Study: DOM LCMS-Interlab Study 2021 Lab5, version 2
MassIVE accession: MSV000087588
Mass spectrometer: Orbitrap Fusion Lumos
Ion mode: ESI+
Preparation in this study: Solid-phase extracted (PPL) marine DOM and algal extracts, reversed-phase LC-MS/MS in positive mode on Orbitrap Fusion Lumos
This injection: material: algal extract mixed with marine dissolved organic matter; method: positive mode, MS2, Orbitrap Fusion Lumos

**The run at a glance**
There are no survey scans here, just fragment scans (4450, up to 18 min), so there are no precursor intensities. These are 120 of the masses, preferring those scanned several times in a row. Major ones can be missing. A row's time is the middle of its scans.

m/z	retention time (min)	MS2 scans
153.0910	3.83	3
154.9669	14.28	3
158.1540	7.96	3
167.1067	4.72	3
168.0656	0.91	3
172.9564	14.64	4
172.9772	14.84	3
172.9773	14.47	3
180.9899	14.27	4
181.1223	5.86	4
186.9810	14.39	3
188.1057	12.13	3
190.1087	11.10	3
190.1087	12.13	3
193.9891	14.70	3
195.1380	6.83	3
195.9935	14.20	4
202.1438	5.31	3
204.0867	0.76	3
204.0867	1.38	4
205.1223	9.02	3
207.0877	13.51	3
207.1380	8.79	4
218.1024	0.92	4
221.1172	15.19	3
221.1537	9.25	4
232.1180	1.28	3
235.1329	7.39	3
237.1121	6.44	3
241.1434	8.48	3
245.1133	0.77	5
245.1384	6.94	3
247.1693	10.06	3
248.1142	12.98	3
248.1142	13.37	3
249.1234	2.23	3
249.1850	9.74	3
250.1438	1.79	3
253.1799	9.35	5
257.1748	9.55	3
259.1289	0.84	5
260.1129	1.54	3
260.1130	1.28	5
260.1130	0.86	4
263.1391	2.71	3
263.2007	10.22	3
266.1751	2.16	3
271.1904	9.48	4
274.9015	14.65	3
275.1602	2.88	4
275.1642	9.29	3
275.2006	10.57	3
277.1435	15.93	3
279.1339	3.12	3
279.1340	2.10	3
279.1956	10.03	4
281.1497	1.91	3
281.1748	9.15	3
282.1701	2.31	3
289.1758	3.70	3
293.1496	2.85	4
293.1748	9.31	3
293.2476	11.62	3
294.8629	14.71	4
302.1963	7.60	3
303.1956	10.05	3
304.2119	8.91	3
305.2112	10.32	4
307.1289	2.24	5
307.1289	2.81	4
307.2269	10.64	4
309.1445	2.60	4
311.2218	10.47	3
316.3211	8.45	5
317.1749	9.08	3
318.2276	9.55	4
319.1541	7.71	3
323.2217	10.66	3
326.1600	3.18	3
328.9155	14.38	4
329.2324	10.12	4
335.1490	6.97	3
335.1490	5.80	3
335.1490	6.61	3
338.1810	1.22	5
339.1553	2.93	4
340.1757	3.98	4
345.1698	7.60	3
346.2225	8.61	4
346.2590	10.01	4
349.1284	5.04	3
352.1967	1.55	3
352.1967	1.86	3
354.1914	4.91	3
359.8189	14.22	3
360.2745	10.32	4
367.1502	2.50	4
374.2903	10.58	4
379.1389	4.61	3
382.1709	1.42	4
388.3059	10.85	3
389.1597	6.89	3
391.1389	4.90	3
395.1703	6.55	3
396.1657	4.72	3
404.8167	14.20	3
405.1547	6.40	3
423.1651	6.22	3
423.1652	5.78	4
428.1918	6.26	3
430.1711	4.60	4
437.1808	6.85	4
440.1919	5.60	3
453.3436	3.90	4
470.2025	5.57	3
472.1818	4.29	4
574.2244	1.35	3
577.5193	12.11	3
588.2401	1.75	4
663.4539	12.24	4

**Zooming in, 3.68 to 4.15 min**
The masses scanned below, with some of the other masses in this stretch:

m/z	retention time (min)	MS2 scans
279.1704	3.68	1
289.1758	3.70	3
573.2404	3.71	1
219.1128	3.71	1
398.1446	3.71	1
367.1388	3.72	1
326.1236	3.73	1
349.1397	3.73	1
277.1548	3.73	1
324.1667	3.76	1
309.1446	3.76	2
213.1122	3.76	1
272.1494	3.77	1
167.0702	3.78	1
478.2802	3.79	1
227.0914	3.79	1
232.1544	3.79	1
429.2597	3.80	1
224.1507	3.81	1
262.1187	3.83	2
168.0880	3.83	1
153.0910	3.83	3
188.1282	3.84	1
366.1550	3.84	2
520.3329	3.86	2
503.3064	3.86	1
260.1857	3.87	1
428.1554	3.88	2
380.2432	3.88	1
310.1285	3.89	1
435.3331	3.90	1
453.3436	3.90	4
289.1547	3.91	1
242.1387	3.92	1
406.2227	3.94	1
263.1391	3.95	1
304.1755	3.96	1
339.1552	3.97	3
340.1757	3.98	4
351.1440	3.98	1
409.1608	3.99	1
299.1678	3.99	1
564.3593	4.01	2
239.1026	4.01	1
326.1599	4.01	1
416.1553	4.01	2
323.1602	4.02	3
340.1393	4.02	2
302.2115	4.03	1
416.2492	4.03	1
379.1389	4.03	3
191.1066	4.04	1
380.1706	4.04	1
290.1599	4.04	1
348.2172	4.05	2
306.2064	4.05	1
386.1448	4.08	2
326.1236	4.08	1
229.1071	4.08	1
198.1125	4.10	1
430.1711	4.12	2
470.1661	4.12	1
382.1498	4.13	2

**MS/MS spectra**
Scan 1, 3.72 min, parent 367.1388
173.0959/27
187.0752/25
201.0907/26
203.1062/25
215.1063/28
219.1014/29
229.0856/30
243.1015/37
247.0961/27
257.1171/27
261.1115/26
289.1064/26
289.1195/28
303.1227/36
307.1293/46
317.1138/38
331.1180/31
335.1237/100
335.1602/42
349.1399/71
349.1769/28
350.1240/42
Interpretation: Best ion formula, uncertain: C18H23O8+. The call may need more than this one scan. Confidence 0.79.
Assigned peaks: 173.0959: C12H13O+; 187.0752: C12H11O2+; 201.0907: C13H13O2+; 203.1062: C13H15O2+; 215.1063: C14H15O2+; 219.1014: C13H15O3+; 229.0856: C14H13O3+; 243.1015: C15H15O3+; 247.0961: C14H15O4+; 257.1171: C16H17O3+; 261.1115: C15H17O4+; 289.1064: C16H17O5+; 303.1227: C17H19O5+

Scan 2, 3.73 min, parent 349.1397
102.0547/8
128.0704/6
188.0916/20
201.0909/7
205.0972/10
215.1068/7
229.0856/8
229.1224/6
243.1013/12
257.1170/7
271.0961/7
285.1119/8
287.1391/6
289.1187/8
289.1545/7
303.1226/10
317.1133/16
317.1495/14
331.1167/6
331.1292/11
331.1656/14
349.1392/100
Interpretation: Best ion formula, uncertain: C17H21N2O6+. This scan alone may not settle the call. Confidence 0.84.
Assigned peaks: 102.0547: C4H8NO2+; 128.0704: C6H10NO2+; 188.0916: C8H14NO4+; 201.0909: C13H13O2+; 205.0972: C11H13N2O2+; 215.1068: C14H15O2+; 229.0856: C14H13O3+; 229.1224: C15H17O2+; 243.1013: C15H15O3+; 257.1170: C16H17O3+; 271.0961: C16H15O4+; 287.1391: C16H19N2O3+; 317.1133: C16H17N2O5+; 349.1392: C17H21N2O6+ (precursor)

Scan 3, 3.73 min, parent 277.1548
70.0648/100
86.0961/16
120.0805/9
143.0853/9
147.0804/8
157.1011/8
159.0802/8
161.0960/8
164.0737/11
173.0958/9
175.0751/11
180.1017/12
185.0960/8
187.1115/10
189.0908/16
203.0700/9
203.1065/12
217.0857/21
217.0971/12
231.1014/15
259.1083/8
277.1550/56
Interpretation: Tentatively COC(=O)C(Cc1ccccc1)NC(=O)C1CCCN1 or a related isomer (C15H20N2O3, [M+H]+). Confidence 0.51. Class: Carboxylic acids and derivatives.
Assigned peaks: 70.0648: C4H8N+; 86.0961: C5H12N+; 120.0805: C8H10N+; 143.0853: C11H11+; 147.0804: C10H11O+; 157.1011: C12H13+; 159.0802: C11H11O+; 161.0960: C11H13O+; 173.0958: C12H13O+; 175.0751: C11H11O2+; 180.1017: C10H14NO2+; 185.0960: C13H13O+; 187.1115: C13H15O+; 189.0908: C12H13O2+; 203.0700: C12H11O3+; 203.1065: C13H15O2+; 217.0857: C13H13O3+; 217.0971: C12H13N2O2+; 231.1014: C14H15O3+; 277.1550: C15H21N2O3+ (precursor)
Candidates for C15H20N2O3 [M+H]+, with the chance of each: 37% COC(=O)C(Cc1ccccc1)NC(=O)C1CCCN1; 63% not listed

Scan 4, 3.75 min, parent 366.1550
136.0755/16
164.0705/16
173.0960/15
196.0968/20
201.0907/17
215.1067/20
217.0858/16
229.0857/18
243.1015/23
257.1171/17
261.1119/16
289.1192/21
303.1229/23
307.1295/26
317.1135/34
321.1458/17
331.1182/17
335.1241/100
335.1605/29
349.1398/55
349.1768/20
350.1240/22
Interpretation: Likely formula C18H20O7 ([M+NH4]+, ion C18H24NO7+). Confidence 0.98.
Assigned peaks: 164.0705: C9H10NO2+; 173.0960: C12H13O+; 196.0968: C10H14NO3+; 201.0907: C13H13O2+; 215.1067: C14H15O2+; 217.0858: C13H13O3+; 229.0857: C14H13O3+; 243.1015: C15H15O3+; 257.1171: C16H17O3+; 261.1119: C15H17O4+; 303.1229: C17H19O5+

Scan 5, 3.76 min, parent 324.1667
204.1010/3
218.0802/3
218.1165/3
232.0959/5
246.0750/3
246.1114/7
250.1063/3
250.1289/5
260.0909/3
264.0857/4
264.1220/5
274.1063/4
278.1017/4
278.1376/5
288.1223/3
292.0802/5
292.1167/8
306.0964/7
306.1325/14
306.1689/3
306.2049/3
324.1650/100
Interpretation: Reads as metal adduct ion. Confidence 0.64.

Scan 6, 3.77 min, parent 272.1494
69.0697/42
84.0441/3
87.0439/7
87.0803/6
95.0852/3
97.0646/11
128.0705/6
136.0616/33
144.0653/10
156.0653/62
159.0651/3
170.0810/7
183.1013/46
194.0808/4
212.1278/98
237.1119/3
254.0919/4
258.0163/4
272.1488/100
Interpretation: Likely formula C13H21NO5 ([M+H]+, ion C13H22NO5+). Confidence 0.76.
Assigned peaks: 69.0697: C5H9+; 87.0439: C4H7O2+; 87.0803: C5H11O+; 97.0646: C6H9O+; 128.0705: C6H10NO2+; 144.0653: C6H10NO3+; 156.0653: C7H10NO3+; 170.0810: C8H12NO3+; 183.1013: C10H15O3+; 212.1278: C11H18NO3+; 272.1488: C13H22NO5+ (precursor)

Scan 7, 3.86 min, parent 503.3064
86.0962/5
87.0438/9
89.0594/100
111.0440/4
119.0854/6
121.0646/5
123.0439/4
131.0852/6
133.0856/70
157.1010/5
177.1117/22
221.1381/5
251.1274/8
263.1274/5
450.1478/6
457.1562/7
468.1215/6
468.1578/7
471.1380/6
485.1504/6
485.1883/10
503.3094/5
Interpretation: [M+H]+ of C22H46O12, probably undecaethylene glycol, OCCOCCOCCOCCOCCOCCOCCOCCOCCOCCOCCO. Confidence 0.83. Class: Organooxygen compounds.
Assigned peaks: 87.0438: C4H7O2+; 89.0594: C4H9O2+; 111.0440: C6H7O2+; 119.0854: C9H11+; 121.0646: C8H9O+; 123.0439: C7H7O2+; 131.0852: C10H11+; 133.0856: C6H13O3+; 157.1010: C12H13+; 177.1117: C8H17O4+; 221.1381: C10H21O5+; 251.1274: C14H19O4+; 263.1274: C15H19O4+; 503.3094: C22H47O12+ (precursor)
Candidates for C22H46O12 [M+H]+, with the chance of each: 83% undecaethylene glycol, OCCOCCOCCOCCOCCOCCOCCOCCOCCOCCOCCO; 17% not listed

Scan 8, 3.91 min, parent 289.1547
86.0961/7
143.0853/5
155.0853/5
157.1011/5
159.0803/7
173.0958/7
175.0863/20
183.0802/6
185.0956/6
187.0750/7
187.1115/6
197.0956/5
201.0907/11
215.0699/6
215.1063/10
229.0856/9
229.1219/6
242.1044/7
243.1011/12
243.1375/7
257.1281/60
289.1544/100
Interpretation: Likely formula C16H20N2O3 ([M+H]+, ion C16H21N2O3+). Confidence 0.77.
Assigned peaks: 86.0961: C5H12N+; 143.0853: C11H11+; 155.0853: C12H11+; 157.1011: C12H13+; 159.0803: C11H11O+; 173.0958: C12H13O+; 175.0863: C10H11N2O+; 183.0802: C13H11O+; 185.0956: C13H13O+; 187.0750: C12H11O2+; 187.1115: C13H15O+; 197.0956: C14H13O+; 201.0907: C13H13O2+; 215.0699: C13H11O3+; 215.1063: C14H15O2+; 229.0856: C14H13O3+; 229.1219: C15H17O2+; 242.1044: C14H14N2O2+•; 243.1011: C15H15O3+; 257.1281: C15H17N2O2+; 289.1544: C16H21N2O3+ (precursor)
Candidates for C16H20N2O3 [M+H]+, with the chance of each: 6% COC(=O)c1ccc(C)cc1C1=NC(C)(C(C)C)C(=O)N1; 4% Imazamethabenz methyl (meta), COC(=O)c1cc(C)ccc1C1=NC(C)(C(C)C)C(=O)N1; 90% not listed

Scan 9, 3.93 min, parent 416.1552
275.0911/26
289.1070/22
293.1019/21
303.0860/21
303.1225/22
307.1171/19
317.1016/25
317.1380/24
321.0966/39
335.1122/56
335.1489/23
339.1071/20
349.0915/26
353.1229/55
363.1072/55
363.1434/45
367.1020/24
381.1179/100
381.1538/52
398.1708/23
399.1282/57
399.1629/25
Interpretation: The ion is C18H26NO10+. Confidence 1.00.
Assigned peaks: 275.0911: C15H15O5+; 289.1070: C16H17O5+; 293.1019: C15H17O6+; 303.0860: C16H15O6+; 303.1225: C17H19O5+; 307.1171: C16H19O6+; 317.1016: C17H17O6+; 321.0966: C16H17O7+; 335.1122: C17H19O7+; 339.1071: C16H19O8+; 349.0915: C17H17O8+; 353.1229: C17H21O8+; 363.1072: C18H19O8+; 367.1020: C17H19O9+; 381.1179: C18H21O9+; 399.1282: C18H23O10+

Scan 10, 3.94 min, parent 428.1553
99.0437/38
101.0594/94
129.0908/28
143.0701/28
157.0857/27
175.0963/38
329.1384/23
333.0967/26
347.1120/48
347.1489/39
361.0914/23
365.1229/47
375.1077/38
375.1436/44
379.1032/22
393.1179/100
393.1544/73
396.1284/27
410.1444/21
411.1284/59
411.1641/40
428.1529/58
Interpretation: Best ion formula, uncertain: C19H26NO10+. This scan alone may not settle the call. Confidence 0.89.
Assigned peaks: 99.0437: C5H7O2+; 101.0594: C5H9O2+; 129.0908: C7H13O2+; 143.0701: C7H11O3+; 157.0857: C8H13O3+; 175.0963: C8H15O4+; 333.0967: C17H17O7+; 347.1120: C18H19O7+; 361.0914: C18H17O8+; 365.1229: C18H21O8+; 375.1077: C19H19O8+; 393.1179: C19H21O9+; 396.1284: C18H22NO9+; 410.1444: C19H24NO9+; 411.1284: C19H23O10+; 428.1529: C19H26NO10+ (precursor)

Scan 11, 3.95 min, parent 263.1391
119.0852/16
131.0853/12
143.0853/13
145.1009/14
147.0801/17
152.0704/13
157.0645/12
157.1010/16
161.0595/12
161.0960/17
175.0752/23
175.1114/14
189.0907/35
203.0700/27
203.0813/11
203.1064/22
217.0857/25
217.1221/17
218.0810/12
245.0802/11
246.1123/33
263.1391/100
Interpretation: Best ion formula, uncertain: C14H19N2O3+. Confidence 0.86.
Assigned peaks: 119.0852: C9H11+; 131.0853: C10H11+; 143.0853: C11H11+; 145.1009: C11H13+; 147.0801: C10H11O+; 152.0704: C8H10NO2+; 157.0645: C11H9O+; 157.1010: C12H13+; 161.0595: C10H9O2+; 161.0960: C11H13O+; 175.0752: C11H11O2+; 175.1114: C12H15O+; 189.0907: C12H13O2+; 203.0700: C12H11O3+; 203.0813: C11H11N2O2+; 203.1064: C13H15O2+; 217.0857: C13H13O3+; 218.0810: C12H12NO3+; 246.1123: C14H16NO3+; 263.1391: C14H19N2O3+ (precursor)

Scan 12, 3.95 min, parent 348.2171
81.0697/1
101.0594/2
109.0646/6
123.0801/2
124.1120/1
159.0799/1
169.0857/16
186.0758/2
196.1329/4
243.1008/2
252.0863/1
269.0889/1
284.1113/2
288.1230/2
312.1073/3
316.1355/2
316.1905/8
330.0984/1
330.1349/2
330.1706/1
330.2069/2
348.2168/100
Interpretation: The ion is C20H30NO4+. Confidence 0.91.
Assigned peaks: 81.0697: C6H9+; 101.0594: C5H9O2+; 109.0646: C7H9O+; 123.0801: C8H11O+; 124.1120: C8H14N+; 159.0799: C11H11O+; 169.0857: C9H13O3+; 186.0758: C8H12NO4+; 196.1329: C11H18NO2+; 316.1905: C19H26NO3+; 348.2168: C20H30NO4+ (precursor)

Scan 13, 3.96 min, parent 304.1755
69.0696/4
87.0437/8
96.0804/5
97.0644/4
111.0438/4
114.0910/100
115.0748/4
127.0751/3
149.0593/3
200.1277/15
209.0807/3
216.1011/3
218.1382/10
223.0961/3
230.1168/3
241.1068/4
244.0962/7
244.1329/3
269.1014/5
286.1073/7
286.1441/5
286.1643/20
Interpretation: Likely formula C14H25NO6 ([M+H]+, ion C14H26NO6+). Confidence 0.94.
Assigned peaks: 69.0696: C5H9+; 87.0437: C4H7O2+; 96.0804: C6H10N+; 114.0910: C6H12NO+; 115.0748: C6H11O2+; 200.1277: C10H18NO3+; 218.1382: C10H20NO4+; 241.1068: C12H17O5+; 286.1643: C14H24NO5+

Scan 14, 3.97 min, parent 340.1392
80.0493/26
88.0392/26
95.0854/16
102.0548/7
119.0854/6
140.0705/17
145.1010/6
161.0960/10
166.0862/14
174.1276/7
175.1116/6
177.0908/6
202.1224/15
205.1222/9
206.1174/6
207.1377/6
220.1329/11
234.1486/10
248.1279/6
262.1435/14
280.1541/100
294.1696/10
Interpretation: The ion is C16H22NO7+. Confidence 0.99.
Assigned peaks: 80.0493: C5H6N+; 88.0392: C3H6NO2+; 95.0854: C7H11+; 102.0548: C4H8NO2+; 119.0854: C9H11+; 140.0705: C7H10NO2+; 145.1010: C11H13+; 161.0960: C11H13O+; 166.0862: C9H12NO2+; 174.1276: C12H16N+; 175.1116: C12H15O+; 177.0908: C11H13O2+; 202.1224: C13H16NO+; 205.1222: C13H17O2+; 206.1174: C12H16NO2+; 207.1377: C13H19O2+; 220.1329: C13H18NO2+; 234.1486: C14H20NO2+; 248.1279: C14H18NO3+; 262.1435: C15H20NO3+

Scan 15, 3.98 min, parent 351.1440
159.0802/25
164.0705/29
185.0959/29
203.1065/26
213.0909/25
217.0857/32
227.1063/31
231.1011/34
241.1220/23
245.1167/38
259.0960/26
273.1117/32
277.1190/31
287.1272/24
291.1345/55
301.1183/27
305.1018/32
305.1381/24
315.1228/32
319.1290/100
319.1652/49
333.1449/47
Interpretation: Best ion formula, uncertain: C18H23O7+. Confidence 0.62.
Assigned peaks: 159.0802: C11H11O+; 185.0959: C13H13O+; 203.1065: C13H15O2+; 213.0909: C14H13O2+; 217.0857: C13H13O3+; 227.1063: C15H15O2+; 231.1011: C14H15O3+; 241.1220: C16H17O2+; 245.1167: C15H17O3+; 259.0960: C15H15O4+; 273.1117: C16H17O4+; 287.1272: C17H19O4+; 305.1018: C16H17O6+; 305.1381: C17H21O5+; 315.1228: C18H19O5+

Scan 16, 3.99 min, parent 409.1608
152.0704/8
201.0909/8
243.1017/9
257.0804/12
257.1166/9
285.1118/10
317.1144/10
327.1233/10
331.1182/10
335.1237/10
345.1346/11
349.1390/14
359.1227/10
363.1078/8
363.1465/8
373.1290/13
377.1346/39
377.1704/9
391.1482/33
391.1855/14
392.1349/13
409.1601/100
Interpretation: Likely formula C19H24N2O8 ([M+H]+, ion C19H25N2O8+). Confidence 0.72.
Assigned peaks: 152.0704: C8H10NO2+; 201.0909: C13H13O2+; 243.1017: C15H15O3+; 257.0804: C15H13O4+; 257.1166: C16H17O3+; 285.1118: C17H17O4+; 335.1237: C16H19N2O6+; 349.1390: C17H21N2O6+; 359.1227: C18H19N2O6+; 391.1482: C19H23N2O7+; 409.1601: C19H25N2O8+ (precursor)

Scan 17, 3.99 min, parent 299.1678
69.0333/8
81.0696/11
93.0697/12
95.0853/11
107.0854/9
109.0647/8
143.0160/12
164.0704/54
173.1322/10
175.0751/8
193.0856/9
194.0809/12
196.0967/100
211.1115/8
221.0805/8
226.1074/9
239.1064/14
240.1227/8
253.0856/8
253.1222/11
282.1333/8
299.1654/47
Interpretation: Fragments with one fitting formula: 109.0647 C7H9O+, 107.0854 C8H11+, 95.0853 C7H11+, 93.0697 C7H9+, 81.0696 C6H9+, 69.0333 C4H5O+. No formula scored well. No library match.

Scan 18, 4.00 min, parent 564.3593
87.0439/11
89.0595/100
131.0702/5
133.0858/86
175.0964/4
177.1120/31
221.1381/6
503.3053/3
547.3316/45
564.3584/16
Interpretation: dodecaethylene glycol, C24H50O13, [M+NH4]+, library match (level 2). SMILES OCCOCCOCCOCCOCCOCCOCCOCCOCCOCCOCCOCCO No standard was run, so an isomer is possible.
Assigned peaks: 87.0439: C4H7O2+; 89.0595: C4H9O2+; 131.0702: C6H11O3+; 133.0858: C6H13O3+; 175.0964: C8H15O4+; 177.1120: C8H17O4+; 221.1381: C10H21O5+; 503.3053: C22H47O12+; 547.3316: C24H51O13+; 564.3584: C24H54NO13+ (precursor)

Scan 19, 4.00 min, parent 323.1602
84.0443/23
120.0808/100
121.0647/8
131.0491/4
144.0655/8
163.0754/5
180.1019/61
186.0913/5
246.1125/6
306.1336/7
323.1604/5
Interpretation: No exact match. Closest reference: 3-amino-4-((1-methoxy-1-oxo-3-phenylpropan-2-yl)amino)-2-oxobutanoic acid pentanoyl chloride, CCCCC(=O)NC(CNC(Cc1ccccc1)C(=O)OC)C(=O)C(=O)O ([M+H]+ 379.1864), shifted by -56.0262 (-C3H4O). Ion C16H23N2O5+, neutral C16H22N2O5. The formula is firmer than the structure.
Assigned peaks: 120.0808: C8H10N+; 121.0647: C8H9O+; 131.0491: C9H7O+; 144.0655: C6H10NO3+; 163.0754: C10H11O2+; 180.1019: C10H14NO2+; 323.1604: C16H23N2O5+ (precursor)

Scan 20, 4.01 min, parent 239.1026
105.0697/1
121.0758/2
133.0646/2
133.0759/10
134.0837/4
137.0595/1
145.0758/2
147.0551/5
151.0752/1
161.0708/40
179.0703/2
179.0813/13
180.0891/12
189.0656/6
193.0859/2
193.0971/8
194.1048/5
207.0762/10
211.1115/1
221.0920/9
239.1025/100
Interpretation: Likely formula C11H14N2O4 ([M+H]+, ion C11H15N2O4+). Confidence 0.96.
Assigned peaks: 121.0758: C7H9N2+; 133.0759: C8H9N2+; 134.0837: C8H10N2+•; 145.0758: C9H9N2+; 147.0551: C8H7N2O+; 161.0708: C9H9N2O+; 179.0703: C10H11O3+; 179.0813: C9H11N2O2+; 180.0891: C9H12N2O2+•; 189.0656: C10H9N2O2+; 193.0971: C10H13N2O2+; 194.1048: C10H14N2O2+•; 207.0762: C10H11N2O3+; 221.0920: C11H13N2O3+; 239.1025: C11H15N2O4+ (precursor)
Candidates for C11H14N2O4 [M+H]+, with the chance of each: 17% 3-[5-(3-methoxy-3-oxopropyl)pyrazin-2-yl]propanoic acid, COC(=O)CCc1cnc(CCC(=O)O)cn1; 83% not listed

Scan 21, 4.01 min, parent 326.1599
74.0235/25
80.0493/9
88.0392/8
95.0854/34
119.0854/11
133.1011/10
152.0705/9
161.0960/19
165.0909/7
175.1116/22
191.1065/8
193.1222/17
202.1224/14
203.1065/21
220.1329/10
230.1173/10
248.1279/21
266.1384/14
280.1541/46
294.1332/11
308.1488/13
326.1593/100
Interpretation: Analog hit: 3-Pyrrolidineacetic acid, 2-carboxy-4-[(1Z,3E,5R)-5-carboxy-1-methyl-1,3-hexadien-1-yl]-, (2S,3S,4S)- | CC(=CC=CC(C)C(=O)O)C1CNC(C(=O)O)C1CC(=O)O | [M+H]+ | delta +14.0157 | +CH2. Ion C16H24NO6+, neutral C16H23NO6. Most simply one more CH2 (methylated form or homolog), position undetermined. Treat the relationship as a lead only.
Assigned peaks: 80.0493: C5H6N+; 88.0392: C3H6NO2+; 95.0854: C7H11+; 119.0854: C9H11+; 133.1011: C10H13+; 152.0705: C8H10NO2+; 161.0960: C11H13O+; 165.0909: C10H13O2+; 175.1116: C12H15O+; 191.1065: C12H15O2+; 193.1222: C12H17O2+; 202.1224: C13H16NO+; 203.1065: C13H15O2+; 220.1329: C13H18NO2+; 230.1173: C14H16NO2+; 248.1279: C14H18NO3+; 266.1384: C14H20NO4+; 280.1541: C15H22NO4+; 294.1332: C15H20NO5+; 308.1488: C16H22NO5+; 326.1593: C16H24NO6+ (precursor)

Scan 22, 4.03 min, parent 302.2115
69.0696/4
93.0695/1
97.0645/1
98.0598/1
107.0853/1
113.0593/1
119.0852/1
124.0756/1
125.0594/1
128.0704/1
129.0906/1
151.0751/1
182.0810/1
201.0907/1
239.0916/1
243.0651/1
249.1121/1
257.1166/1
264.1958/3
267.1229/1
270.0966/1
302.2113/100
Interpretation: Fragments with one fitting formula: 151.0751 C9H11O2+, 129.0906 C7H13O2+, 128.0704 C6H10NO2+, 125.0594 C7H9O2+, 124.0756 C7H10NO+, 119.0852 C9H11+, 113.0593 C6H9O2+, 107.0853 C8H11+, 98.0598 C5H8NO+, 97.0645 C6H9O+, 93.0695 C7H9+, 69.0696 C5H9+. Formula candidates: C19H28NO2+ 0.40. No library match.

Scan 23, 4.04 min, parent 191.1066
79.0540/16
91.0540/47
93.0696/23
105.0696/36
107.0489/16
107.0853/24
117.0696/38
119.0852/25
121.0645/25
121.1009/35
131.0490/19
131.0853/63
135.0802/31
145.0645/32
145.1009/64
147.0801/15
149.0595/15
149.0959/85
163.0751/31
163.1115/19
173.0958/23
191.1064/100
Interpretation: The ion is C12H15O2+. Confidence 1.00.
Assigned peaks: 79.0540: C6H7+; 91.0540: C7H7+; 93.0696: C7H9+; 105.0696: C8H9+; 107.0489: C7H7O+; 107.0853: C8H11+; 117.0696: C9H9+; 119.0852: C9H11+; 121.0645: C8H9O+; 121.1009: C9H13+; 131.0490: C9H7O+; 131.0853: C10H11+; 135.0802: C9H11O+; 145.0645: C10H9O+; 145.1009: C11H13+; 147.0801: C10H11O+; 149.0595: C9H9O2+; 149.0959: C10H13O+; 163.0751: C10H11O2+; 163.1115: C11H15O+; 173.0958: C12H13O+; 191.1064: C12H15O2+ (precursor)

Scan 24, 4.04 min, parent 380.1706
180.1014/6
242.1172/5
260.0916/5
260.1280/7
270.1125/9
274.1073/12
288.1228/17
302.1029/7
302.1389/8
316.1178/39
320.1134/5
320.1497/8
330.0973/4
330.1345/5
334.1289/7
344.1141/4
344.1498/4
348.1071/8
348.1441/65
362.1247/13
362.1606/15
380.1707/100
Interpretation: The ion is C19H26NO7+. Confidence 0.99.
Assigned peaks: 180.1014: C10H14NO2+; 242.1172: C15H16NO2+; 260.0916: C14H14NO4+; 260.1280: C15H18NO3+; 270.1125: C16H16NO3+; 274.1073: C15H16NO4+; 288.1228: C16H18NO4+; 302.1389: C17H20NO4+; 316.1178: C17H18NO5+; 348.1441: C18H22NO6+; 380.1707: C19H26NO7+ (precursor)

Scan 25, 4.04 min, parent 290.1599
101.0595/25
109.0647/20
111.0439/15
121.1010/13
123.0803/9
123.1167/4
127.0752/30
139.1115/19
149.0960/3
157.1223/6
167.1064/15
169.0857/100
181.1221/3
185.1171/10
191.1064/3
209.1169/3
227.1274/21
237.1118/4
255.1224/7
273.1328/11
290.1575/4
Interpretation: The ion is C13H24NO6+. Confidence 0.99.
Assigned peaks: 101.0595: C5H9O2+; 109.0647: C7H9O+; 111.0439: C6H7O2+; 121.1010: C9H13+; 123.0803: C8H11O+; 123.1167: C9H15+; 127.0752: C7H11O2+; 139.1115: C9H15O+; 157.1223: C9H17O2+; 167.1064: C10H15O2+; 169.0857: C9H13O3+; 185.1171: C10H17O3+; 227.1274: C12H19O4+; 255.1224: C13H19O5+; 273.1328: C13H21O6+; 290.1575: C13H24NO6+ (precursor)

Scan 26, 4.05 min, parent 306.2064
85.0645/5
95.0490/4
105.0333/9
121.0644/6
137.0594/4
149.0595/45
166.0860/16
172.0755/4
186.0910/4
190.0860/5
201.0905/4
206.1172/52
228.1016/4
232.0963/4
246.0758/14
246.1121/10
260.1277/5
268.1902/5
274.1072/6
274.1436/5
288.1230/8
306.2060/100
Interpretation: Likely formula C18H27NO3 ([M+H]+, ion C18H28NO3+). Confidence 0.93.
Assigned peaks: 85.0645: C5H9O+; 95.0490: C6H7O+; 105.0333: C7H5O+; 121.0644: C8H9O+; 137.0594: C8H9O2+; 149.0595: C9H9O2+; 166.0860: C9H12NO2+; 190.0860: C11H12NO2+; 206.1172: C12H16NO2+; 268.1902: C15H26NO3+; 306.2060: C18H28NO3+ (precursor)
Candidates for C18H27NO3 [M+H]+, with the chance of each: 13% CC1(C)CC(O)CC(C)(C)N1CCOC(=O)c1ccccc1 (in silico); 87% not listed

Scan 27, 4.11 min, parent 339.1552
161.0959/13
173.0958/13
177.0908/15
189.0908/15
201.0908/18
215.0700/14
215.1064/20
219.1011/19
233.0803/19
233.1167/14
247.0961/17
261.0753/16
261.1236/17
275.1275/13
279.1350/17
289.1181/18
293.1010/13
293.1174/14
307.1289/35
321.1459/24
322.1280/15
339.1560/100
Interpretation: Best ion formula, uncertain: C16H23N2O6+. Confidence 0.86.
Assigned peaks: 161.0959: C11H13O+; 173.0958: C12H13O+; 177.0908: C11H13O2+; 189.0908: C12H13O2+; 201.0908: C13H13O2+; 215.0700: C13H11O3+; 215.1064: C14H15O2+; 219.1011: C13H15O3+; 233.0803: C13H13O4+; 233.1167: C14H17O3+; 247.0961: C14H15O4+; 261.0753: C14H13O5+; 261.1236: C14H17N2O3+; 289.1181: C15H17N2O4+; 293.1010: C15H17O6+; 307.1289: C15H19N2O5+; 322.1280: C16H20NO6+; 339.1560: C16H23N2O6+ (precursor)

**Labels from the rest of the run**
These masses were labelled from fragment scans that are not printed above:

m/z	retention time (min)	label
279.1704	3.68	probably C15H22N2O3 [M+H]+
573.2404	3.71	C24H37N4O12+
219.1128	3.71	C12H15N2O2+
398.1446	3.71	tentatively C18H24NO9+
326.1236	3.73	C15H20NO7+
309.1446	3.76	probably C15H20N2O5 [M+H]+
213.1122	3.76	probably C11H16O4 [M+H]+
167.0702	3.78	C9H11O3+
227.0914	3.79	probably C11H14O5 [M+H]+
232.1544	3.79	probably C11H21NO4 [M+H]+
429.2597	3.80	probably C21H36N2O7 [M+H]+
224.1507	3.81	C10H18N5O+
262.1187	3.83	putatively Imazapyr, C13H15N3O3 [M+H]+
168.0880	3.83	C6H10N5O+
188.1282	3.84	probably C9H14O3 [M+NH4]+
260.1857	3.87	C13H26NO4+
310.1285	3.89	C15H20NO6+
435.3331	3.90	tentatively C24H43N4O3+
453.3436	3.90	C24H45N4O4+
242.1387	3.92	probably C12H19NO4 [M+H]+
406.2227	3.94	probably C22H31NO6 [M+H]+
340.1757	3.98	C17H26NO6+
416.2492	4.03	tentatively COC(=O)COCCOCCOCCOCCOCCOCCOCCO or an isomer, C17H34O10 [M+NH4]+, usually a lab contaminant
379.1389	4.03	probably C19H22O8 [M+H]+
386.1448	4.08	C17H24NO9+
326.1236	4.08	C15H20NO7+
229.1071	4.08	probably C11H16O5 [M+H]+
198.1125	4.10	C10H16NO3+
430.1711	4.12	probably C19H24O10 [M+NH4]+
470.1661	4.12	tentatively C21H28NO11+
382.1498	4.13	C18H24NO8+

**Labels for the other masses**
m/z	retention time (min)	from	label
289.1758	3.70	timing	probably [M+NH4]+ of the molecule that gives 272.1494 (C13H21NO5)
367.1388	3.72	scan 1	tentatively C18H23O8+
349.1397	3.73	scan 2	tentatively C17H21N2O6+
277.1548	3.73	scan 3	tentatively COC(=O)C(Cc1ccccc1)NC(=O)C1CCCN1 or an isomer, C15H20N2O3 [M+H]+
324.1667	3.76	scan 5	probably a metal adduct ion
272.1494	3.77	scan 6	probably C13H21NO5 [M+H]+
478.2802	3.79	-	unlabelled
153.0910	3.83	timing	probably [M+H-H2O]+ of the molecule that gives 188.1282 (C9H14O3)
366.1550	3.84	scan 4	probably C18H20O7 [M+NH4]+
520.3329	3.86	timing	probably [M+NH4]+ of the molecule that gives 503.3064 (likely undecaethylene glycol), usually a lab contaminant
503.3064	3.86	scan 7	likely undecaethylene glycol, C22H46O12 [M+H]+, usually a lab contaminant
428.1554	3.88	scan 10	tentatively C19H26NO10+
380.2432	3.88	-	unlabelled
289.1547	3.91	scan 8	probably C16H20N2O3 [M+H]+
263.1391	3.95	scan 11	tentatively C14H19N2O3+
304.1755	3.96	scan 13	probably C14H25NO6 [M+H]+
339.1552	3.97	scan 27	tentatively C16H23N2O6+
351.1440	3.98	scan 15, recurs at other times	tentatively C18H23O7+ (perhaps background, or a peak's tail)
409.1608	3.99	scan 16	probably C19H24N2O8 [M+H]+
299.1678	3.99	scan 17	unlabelled
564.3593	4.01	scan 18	putatively dodecaethylene glycol, C24H50O13 [M+NH4]+, usually a lab contaminant
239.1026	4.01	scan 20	probably C11H14N2O4 [M+H]+
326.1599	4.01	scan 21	probably C16H23NO6 [M+H]+
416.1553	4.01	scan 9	C18H26NO10+
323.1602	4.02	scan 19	probably C16H22N2O5 [M+H]+
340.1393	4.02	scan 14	C16H22NO7+
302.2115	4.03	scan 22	unlabelled
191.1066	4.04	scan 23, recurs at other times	C12H15O2+ (perhaps background, or a peak's tail)
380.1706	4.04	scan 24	C19H26NO7+
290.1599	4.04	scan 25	C13H24NO6+
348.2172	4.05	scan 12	C20H30NO4+
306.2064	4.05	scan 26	probably C18H27NO3 [M+H]+

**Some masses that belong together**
- At 3.77 min, 2 masses probably come from one molecule, C13H21NO5: 272.1494 [M+H]+ and 289.1758 [M+NH4]+.
- At 3.84 min, 2 masses probably come from one molecule, C9H14O3: 188.1282 [M+NH4]+ and 153.0910 [M+H-H2O]+.
- At 3.86 min, 2 masses probably come from one molecule, likely undecaethylene glycol (C22H46O12), usually a lab contaminant: 503.3064 [M+H]+ and 520.3329 [M+NH4]+.